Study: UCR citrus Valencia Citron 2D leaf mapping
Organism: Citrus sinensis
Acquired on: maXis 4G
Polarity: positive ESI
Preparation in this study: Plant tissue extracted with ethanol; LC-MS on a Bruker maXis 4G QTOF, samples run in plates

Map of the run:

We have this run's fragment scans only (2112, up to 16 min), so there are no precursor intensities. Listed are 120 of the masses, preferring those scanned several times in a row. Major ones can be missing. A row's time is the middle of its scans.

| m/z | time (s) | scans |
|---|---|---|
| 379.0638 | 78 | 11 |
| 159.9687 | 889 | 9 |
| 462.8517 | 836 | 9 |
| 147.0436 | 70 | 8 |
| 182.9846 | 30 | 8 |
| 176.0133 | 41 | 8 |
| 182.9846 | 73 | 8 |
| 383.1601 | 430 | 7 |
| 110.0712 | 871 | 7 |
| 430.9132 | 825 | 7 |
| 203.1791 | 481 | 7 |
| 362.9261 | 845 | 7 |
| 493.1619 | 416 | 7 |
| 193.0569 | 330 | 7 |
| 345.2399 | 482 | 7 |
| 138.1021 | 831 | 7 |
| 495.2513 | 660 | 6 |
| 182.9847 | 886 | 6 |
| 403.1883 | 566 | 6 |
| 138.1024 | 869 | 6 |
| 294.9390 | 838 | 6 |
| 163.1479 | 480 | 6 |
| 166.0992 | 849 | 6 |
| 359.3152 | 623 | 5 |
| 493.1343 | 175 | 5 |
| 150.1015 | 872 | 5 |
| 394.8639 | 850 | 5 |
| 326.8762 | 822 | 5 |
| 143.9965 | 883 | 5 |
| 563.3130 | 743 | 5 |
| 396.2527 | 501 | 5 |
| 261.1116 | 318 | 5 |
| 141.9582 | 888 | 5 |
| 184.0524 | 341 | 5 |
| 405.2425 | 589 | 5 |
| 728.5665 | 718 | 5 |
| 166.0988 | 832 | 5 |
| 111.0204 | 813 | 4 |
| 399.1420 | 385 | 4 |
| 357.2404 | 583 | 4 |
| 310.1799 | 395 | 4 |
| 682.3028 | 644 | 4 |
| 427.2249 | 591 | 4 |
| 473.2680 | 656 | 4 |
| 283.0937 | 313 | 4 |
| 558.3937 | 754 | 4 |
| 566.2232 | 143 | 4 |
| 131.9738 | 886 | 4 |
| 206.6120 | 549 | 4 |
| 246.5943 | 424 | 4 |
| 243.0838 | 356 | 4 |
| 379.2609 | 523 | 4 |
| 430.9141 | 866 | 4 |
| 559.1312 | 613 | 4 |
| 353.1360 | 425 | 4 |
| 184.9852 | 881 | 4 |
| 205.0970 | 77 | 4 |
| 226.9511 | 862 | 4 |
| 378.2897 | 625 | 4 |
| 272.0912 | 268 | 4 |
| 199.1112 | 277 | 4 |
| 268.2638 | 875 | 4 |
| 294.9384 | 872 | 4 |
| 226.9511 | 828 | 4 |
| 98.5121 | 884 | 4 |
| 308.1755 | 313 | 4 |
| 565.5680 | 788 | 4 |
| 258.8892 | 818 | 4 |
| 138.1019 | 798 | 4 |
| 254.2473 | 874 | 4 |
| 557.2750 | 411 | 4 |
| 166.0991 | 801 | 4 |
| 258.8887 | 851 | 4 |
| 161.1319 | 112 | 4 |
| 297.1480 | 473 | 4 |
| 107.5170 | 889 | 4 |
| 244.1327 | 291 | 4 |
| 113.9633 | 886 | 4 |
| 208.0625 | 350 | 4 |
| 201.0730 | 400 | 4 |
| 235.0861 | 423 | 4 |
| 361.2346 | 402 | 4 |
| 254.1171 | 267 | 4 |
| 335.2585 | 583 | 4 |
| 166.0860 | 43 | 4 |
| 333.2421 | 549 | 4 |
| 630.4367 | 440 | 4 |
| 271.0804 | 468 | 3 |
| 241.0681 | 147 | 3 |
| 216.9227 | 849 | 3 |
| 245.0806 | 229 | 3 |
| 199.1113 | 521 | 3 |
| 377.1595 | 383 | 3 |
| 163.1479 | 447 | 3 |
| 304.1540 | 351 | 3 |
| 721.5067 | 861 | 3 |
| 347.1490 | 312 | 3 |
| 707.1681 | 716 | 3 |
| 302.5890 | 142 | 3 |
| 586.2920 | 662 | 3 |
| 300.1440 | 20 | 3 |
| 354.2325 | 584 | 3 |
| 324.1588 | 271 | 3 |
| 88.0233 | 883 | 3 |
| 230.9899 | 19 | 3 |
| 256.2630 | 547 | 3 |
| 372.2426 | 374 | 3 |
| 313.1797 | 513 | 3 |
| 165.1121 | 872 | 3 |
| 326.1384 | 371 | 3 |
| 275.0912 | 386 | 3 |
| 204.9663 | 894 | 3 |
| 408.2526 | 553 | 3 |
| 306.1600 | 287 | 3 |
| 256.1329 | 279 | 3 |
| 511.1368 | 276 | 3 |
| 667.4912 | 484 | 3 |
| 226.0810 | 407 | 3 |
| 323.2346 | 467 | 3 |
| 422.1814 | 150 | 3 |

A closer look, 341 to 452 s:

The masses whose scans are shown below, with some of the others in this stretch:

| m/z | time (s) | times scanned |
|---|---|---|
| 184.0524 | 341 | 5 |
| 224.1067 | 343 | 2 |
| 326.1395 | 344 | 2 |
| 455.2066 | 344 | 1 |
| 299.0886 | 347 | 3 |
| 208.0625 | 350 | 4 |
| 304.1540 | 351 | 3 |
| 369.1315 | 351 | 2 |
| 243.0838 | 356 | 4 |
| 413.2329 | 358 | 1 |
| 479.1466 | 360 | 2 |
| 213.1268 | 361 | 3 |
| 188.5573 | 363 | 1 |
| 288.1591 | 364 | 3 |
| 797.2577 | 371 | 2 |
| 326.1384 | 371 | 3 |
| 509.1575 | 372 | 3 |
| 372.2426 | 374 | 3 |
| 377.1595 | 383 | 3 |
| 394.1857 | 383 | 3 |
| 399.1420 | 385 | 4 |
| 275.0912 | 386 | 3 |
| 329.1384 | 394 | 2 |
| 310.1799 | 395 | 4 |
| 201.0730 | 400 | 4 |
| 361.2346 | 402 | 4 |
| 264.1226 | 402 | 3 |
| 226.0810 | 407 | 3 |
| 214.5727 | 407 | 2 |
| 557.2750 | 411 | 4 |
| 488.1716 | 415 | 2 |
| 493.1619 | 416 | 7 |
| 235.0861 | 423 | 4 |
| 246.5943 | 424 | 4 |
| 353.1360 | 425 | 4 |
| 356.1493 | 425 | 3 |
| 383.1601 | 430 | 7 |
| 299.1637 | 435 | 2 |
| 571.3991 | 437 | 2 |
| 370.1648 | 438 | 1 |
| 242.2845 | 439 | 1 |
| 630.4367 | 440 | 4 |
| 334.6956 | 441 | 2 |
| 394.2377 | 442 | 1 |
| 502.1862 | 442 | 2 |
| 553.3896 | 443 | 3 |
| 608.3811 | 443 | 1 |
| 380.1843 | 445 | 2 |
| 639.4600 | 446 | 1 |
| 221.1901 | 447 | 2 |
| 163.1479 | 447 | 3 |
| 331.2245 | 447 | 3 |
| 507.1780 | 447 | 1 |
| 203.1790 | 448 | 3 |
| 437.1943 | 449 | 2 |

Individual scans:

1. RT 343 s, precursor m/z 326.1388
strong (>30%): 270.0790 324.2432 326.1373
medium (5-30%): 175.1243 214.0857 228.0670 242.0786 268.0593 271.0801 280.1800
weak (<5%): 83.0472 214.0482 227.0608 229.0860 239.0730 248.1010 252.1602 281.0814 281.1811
Tentative composition C19H20NO4+. This scan alone may not settle the call.

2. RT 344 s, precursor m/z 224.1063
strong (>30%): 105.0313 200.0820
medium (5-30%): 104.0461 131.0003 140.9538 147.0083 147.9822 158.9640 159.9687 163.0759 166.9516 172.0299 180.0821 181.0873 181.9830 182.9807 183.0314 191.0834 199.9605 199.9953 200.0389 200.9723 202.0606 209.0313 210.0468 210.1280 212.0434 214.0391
Ion formula C15H14NO+; adduct and structure open. This scan alone may not settle the call. Much of the strong signal is not assigned to this ion.

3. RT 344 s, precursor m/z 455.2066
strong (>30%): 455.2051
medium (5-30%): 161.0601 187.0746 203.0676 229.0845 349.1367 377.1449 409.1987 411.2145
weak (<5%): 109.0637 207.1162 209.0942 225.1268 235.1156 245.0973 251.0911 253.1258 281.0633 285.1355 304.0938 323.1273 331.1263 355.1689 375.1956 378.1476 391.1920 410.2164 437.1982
Tentative composition C26H31O7+. Confidence 0.84.
Assigned peaks: 455.2051 = precursor; 437.1982 = C26H29O6+ (loss of H2O); 411.2145 = C25H31O5+ (loss of CO2); 409.1987 = C25H29O5+ (loss of CH2O2); 391.1920 = C25H27O4+ (loss of CH2O2 + H2O); 375.1956 = C25H27O3+ (loss of CH4O4); 355.1689 = C25H23O2+; 323.1273 = C20H19O4+ (loss of C6H12O3); 281.0633 = C13H13O7+ (loss of C13H18); 253.1258 = C10H21O7+; 251.0911 = C13H15O5+; 245.0973 = C18H13O+; 235.1156 = C10H19O6+; 229.0845 = C14H13O3+; 225.1268 = C16H17O+; 209.0942 = C15H13O+; 207.1162 = C16H15+; 187.0746 = C12H11O2+; 161.0601 = C10H9O2+; 109.0637 = C7H9O+

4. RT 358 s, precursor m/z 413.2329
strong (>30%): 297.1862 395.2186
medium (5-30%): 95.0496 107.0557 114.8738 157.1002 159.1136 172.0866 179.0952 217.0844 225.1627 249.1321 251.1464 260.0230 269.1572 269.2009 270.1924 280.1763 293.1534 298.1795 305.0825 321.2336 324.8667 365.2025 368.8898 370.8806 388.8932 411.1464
Tentative composition C25H33O5+. Confidence 0.69.
Assigned peaks: 395.2186 = C25H31O4+ (loss of H2O); 297.1862 = C20H25O2+ (loss of C5H8O3); 293.1534 = C20H21O2+ (loss of C5H12O3); 225.1627 = C17H21+ (loss of C8H12O5); 217.0844 = C13H13O3+ (loss of C12H20O2); 157.1002 = C12H13+; 95.0496 = C6H7O+

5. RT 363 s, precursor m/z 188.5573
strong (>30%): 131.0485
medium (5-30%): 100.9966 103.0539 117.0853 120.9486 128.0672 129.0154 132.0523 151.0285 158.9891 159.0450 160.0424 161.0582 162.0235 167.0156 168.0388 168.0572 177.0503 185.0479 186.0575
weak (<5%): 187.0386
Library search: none. No confident formula.

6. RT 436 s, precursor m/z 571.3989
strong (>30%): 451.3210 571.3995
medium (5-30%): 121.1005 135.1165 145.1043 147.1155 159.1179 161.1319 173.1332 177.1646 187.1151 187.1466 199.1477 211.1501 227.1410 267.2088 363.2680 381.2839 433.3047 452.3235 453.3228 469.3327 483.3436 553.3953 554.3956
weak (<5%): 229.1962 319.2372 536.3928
Tentative composition C35H55O6+. This scan alone may not settle the call. Confidence 0.82.
Assigned peaks: 571.3995 = precursor; 483.3436 = C31H47O4+ (loss of C4H8O2); 469.3327 = C30H45O4+ (loss of C5H10O2); 451.3210 = C30H43O3+ (loss of C5H12O3); 363.2680 = C26H35O+; 267.2088 = C20H27+; 229.1962 = C17H25+; 227.1410 = C16H19O+; 199.1477 = C15H19+; 187.1466 = C14H19+; 177.1646 = C13H21+; 173.1332 = C13H17+; 161.1319 = C12H17+; 159.1179 = C12H15+; 147.1155 = C11H15+; 135.1165 = C10H15+; 121.1005 = C9H13+

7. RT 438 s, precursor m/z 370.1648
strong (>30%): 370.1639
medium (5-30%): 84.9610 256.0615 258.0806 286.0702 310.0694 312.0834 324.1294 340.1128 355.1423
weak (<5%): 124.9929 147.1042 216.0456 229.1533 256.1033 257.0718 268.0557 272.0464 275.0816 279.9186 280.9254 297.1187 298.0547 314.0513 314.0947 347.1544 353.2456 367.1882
Ion formula C21H24NO5+; adduct and structure open. This scan alone may not settle the call.

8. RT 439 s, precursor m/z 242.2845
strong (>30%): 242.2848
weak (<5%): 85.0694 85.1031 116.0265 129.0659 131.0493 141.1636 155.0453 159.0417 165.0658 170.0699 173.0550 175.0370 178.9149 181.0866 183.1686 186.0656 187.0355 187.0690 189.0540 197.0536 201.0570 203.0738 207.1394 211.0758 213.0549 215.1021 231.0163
Tentative composition C16H36N+.

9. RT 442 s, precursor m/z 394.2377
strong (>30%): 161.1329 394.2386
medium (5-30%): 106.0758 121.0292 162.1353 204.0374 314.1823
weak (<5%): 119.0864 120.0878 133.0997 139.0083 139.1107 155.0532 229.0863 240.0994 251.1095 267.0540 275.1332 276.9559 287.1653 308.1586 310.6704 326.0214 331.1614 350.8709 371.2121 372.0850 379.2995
Tentative composition C25H32NO3+. Confidence 0.60.
Assigned peaks: 394.2386 = precursor; 229.0863 = C14H13O3+ (loss of C11H19N); 161.1329 = C12H17+; 121.0292 = C7H5O2+

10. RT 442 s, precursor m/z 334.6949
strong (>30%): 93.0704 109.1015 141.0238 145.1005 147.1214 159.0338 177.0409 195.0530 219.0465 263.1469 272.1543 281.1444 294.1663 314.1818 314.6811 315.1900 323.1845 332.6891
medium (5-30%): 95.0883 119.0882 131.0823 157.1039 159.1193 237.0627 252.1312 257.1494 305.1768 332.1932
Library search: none. No confident formula. Small ions: 109.1015 C8H13+, 93.0704 C7H9+.

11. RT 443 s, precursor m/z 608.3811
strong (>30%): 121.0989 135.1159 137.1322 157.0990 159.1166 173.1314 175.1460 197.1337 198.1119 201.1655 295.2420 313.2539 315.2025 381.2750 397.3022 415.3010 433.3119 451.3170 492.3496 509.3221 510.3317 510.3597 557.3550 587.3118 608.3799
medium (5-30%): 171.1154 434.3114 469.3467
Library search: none. No confident formula. Small ions: 159.1166 C12H15+, 137.1322 C10H17+.

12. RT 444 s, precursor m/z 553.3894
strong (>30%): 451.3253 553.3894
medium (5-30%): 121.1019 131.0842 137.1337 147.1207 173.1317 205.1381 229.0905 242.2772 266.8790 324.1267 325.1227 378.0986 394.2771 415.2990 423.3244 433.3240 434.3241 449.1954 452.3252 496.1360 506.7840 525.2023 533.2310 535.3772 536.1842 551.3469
Tentative composition C35H53O5+. This scan alone may not settle the call.

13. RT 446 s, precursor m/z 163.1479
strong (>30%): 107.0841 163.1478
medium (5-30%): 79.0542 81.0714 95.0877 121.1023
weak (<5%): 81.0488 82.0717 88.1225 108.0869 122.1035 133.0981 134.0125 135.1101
Ion formula C12H19+; adduct and structure open. This scan alone may not settle the call. Confidence 0.98.
Assigned peaks: 163.1478 = precursor; 121.1023 = C9H13+ (loss of C3H6); 107.0841 = C8H11+ (loss of C4H8); 79.0542 = C6H7+ (loss of C6H12)

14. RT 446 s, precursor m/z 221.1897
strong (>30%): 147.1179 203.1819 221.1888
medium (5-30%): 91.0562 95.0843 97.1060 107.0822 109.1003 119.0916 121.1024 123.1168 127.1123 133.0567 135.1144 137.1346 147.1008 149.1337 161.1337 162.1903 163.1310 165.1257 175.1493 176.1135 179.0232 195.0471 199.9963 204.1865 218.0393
Ion formula C15H25O+; adduct and structure open.

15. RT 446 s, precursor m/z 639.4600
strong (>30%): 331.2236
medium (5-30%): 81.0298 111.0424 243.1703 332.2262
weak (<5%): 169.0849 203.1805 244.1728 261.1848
Tentative composition C38H64NaO6+. Confidence 0.51.
Assigned peaks: 243.1703 = C15H24NaO+; 169.0849 = C9H13O3+; 81.0298 = C3H6NaO+

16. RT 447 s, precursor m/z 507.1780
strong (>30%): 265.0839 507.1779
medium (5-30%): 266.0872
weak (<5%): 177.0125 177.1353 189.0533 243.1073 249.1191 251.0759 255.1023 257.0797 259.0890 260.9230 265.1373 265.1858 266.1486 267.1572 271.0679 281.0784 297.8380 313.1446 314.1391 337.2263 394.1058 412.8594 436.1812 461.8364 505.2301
Tentative composition C30H28NaO6+. This scan alone may not settle the call. Confidence 0.84.
Assigned peaks: 507.1779 = precursor; 313.1446 = C19H21O4+ (loss of C11H7NaO2); 255.1023 = C16H15O3+

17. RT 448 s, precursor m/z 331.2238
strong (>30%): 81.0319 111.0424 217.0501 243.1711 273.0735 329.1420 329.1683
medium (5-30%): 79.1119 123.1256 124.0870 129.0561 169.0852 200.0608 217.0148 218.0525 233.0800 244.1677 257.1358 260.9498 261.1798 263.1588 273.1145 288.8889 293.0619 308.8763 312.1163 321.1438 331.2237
Tentative composition C19H32NaO3+. This scan alone may not settle the call. Much of the strong signal is not assigned to this ion.

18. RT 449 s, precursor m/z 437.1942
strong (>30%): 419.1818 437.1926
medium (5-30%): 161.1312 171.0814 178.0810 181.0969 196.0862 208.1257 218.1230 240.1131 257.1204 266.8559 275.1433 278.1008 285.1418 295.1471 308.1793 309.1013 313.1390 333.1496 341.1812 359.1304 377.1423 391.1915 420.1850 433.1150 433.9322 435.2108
Tentative composition C24H30NaO6+. Another ion of the same compound would help confirm this.

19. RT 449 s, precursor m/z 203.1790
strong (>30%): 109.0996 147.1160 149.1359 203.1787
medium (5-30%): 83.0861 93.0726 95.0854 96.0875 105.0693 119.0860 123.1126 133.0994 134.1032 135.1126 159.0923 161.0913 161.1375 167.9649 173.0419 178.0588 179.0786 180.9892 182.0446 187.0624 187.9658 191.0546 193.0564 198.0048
Ion formula C15H23+; adduct and structure open.

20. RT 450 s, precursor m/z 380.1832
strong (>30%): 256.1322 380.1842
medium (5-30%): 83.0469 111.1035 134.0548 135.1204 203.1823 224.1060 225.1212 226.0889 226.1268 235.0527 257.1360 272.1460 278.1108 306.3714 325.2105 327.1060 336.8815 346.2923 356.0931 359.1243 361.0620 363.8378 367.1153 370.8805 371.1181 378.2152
Tentative composition C21H27NNaO4+.

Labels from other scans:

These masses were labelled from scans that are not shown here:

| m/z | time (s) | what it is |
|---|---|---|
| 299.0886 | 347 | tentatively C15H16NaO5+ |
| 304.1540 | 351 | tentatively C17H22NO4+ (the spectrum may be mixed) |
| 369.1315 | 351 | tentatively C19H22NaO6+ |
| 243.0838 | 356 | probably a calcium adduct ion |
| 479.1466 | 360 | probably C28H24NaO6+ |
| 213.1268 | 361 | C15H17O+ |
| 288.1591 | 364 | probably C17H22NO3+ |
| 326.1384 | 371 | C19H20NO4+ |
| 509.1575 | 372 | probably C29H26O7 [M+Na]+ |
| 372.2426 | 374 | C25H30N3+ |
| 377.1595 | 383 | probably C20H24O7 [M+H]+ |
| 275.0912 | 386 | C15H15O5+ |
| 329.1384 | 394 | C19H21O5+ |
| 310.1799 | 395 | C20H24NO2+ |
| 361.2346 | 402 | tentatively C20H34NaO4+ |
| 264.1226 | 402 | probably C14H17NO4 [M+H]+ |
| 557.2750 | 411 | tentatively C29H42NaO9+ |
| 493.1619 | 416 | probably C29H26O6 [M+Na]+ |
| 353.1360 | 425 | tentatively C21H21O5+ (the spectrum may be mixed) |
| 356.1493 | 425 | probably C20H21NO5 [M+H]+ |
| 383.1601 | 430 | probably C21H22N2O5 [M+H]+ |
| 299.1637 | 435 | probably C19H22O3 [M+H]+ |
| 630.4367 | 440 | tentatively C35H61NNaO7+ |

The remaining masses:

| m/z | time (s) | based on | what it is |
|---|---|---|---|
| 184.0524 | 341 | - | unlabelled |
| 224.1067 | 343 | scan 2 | probably C15H14NO+ (the spectrum may be mixed) |
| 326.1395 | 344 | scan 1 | tentatively C19H20NO4+ |
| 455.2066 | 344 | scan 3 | tentatively C26H31O7+ |
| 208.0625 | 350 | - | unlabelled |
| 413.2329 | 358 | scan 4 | tentatively C25H33O5+ |
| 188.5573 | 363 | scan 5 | unlabelled |
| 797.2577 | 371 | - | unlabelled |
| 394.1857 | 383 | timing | probably [M+NH4]+ of the molecule that gives 377.1595 (C20H24O7) |
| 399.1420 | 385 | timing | probably [M+Na]+ of the molecule that gives 377.1595 (C20H24O7) |
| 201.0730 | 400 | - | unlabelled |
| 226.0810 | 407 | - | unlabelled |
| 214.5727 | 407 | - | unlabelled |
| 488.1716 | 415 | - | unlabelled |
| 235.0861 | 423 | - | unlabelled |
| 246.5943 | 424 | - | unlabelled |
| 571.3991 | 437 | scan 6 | tentatively C35H55O6+ |
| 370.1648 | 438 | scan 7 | probably C21H24NO5+ |
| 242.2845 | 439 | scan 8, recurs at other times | tentatively C16H36N+ (perhaps background, or a peak's tail) |
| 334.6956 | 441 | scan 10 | unlabelled |
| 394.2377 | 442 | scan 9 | tentatively C25H32NO3+ |
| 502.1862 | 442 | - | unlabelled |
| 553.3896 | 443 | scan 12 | tentatively C35H53O5+ |
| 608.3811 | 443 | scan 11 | unlabelled |
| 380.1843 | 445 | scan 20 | tentatively C21H27NNaO4+ |
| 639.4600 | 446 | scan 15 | tentatively C38H64NaO6+ |
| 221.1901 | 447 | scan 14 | probably C15H25O+ |
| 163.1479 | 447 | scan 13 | probably C12H19+ |
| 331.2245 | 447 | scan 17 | tentatively C19H32NaO3+ (the spectrum may be mixed) |
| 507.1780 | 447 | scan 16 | tentatively C30H28NaO6+ |
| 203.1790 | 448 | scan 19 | probably C15H23+ |
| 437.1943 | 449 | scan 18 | tentatively C24H30NaO6+ |

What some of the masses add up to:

- At 383 s, 3 masses probably come from one molecule, C20H24O7: 377.1595 [M+H]+, 399.1420 [M+Na]+ and 394.1857 [M+NH4]+.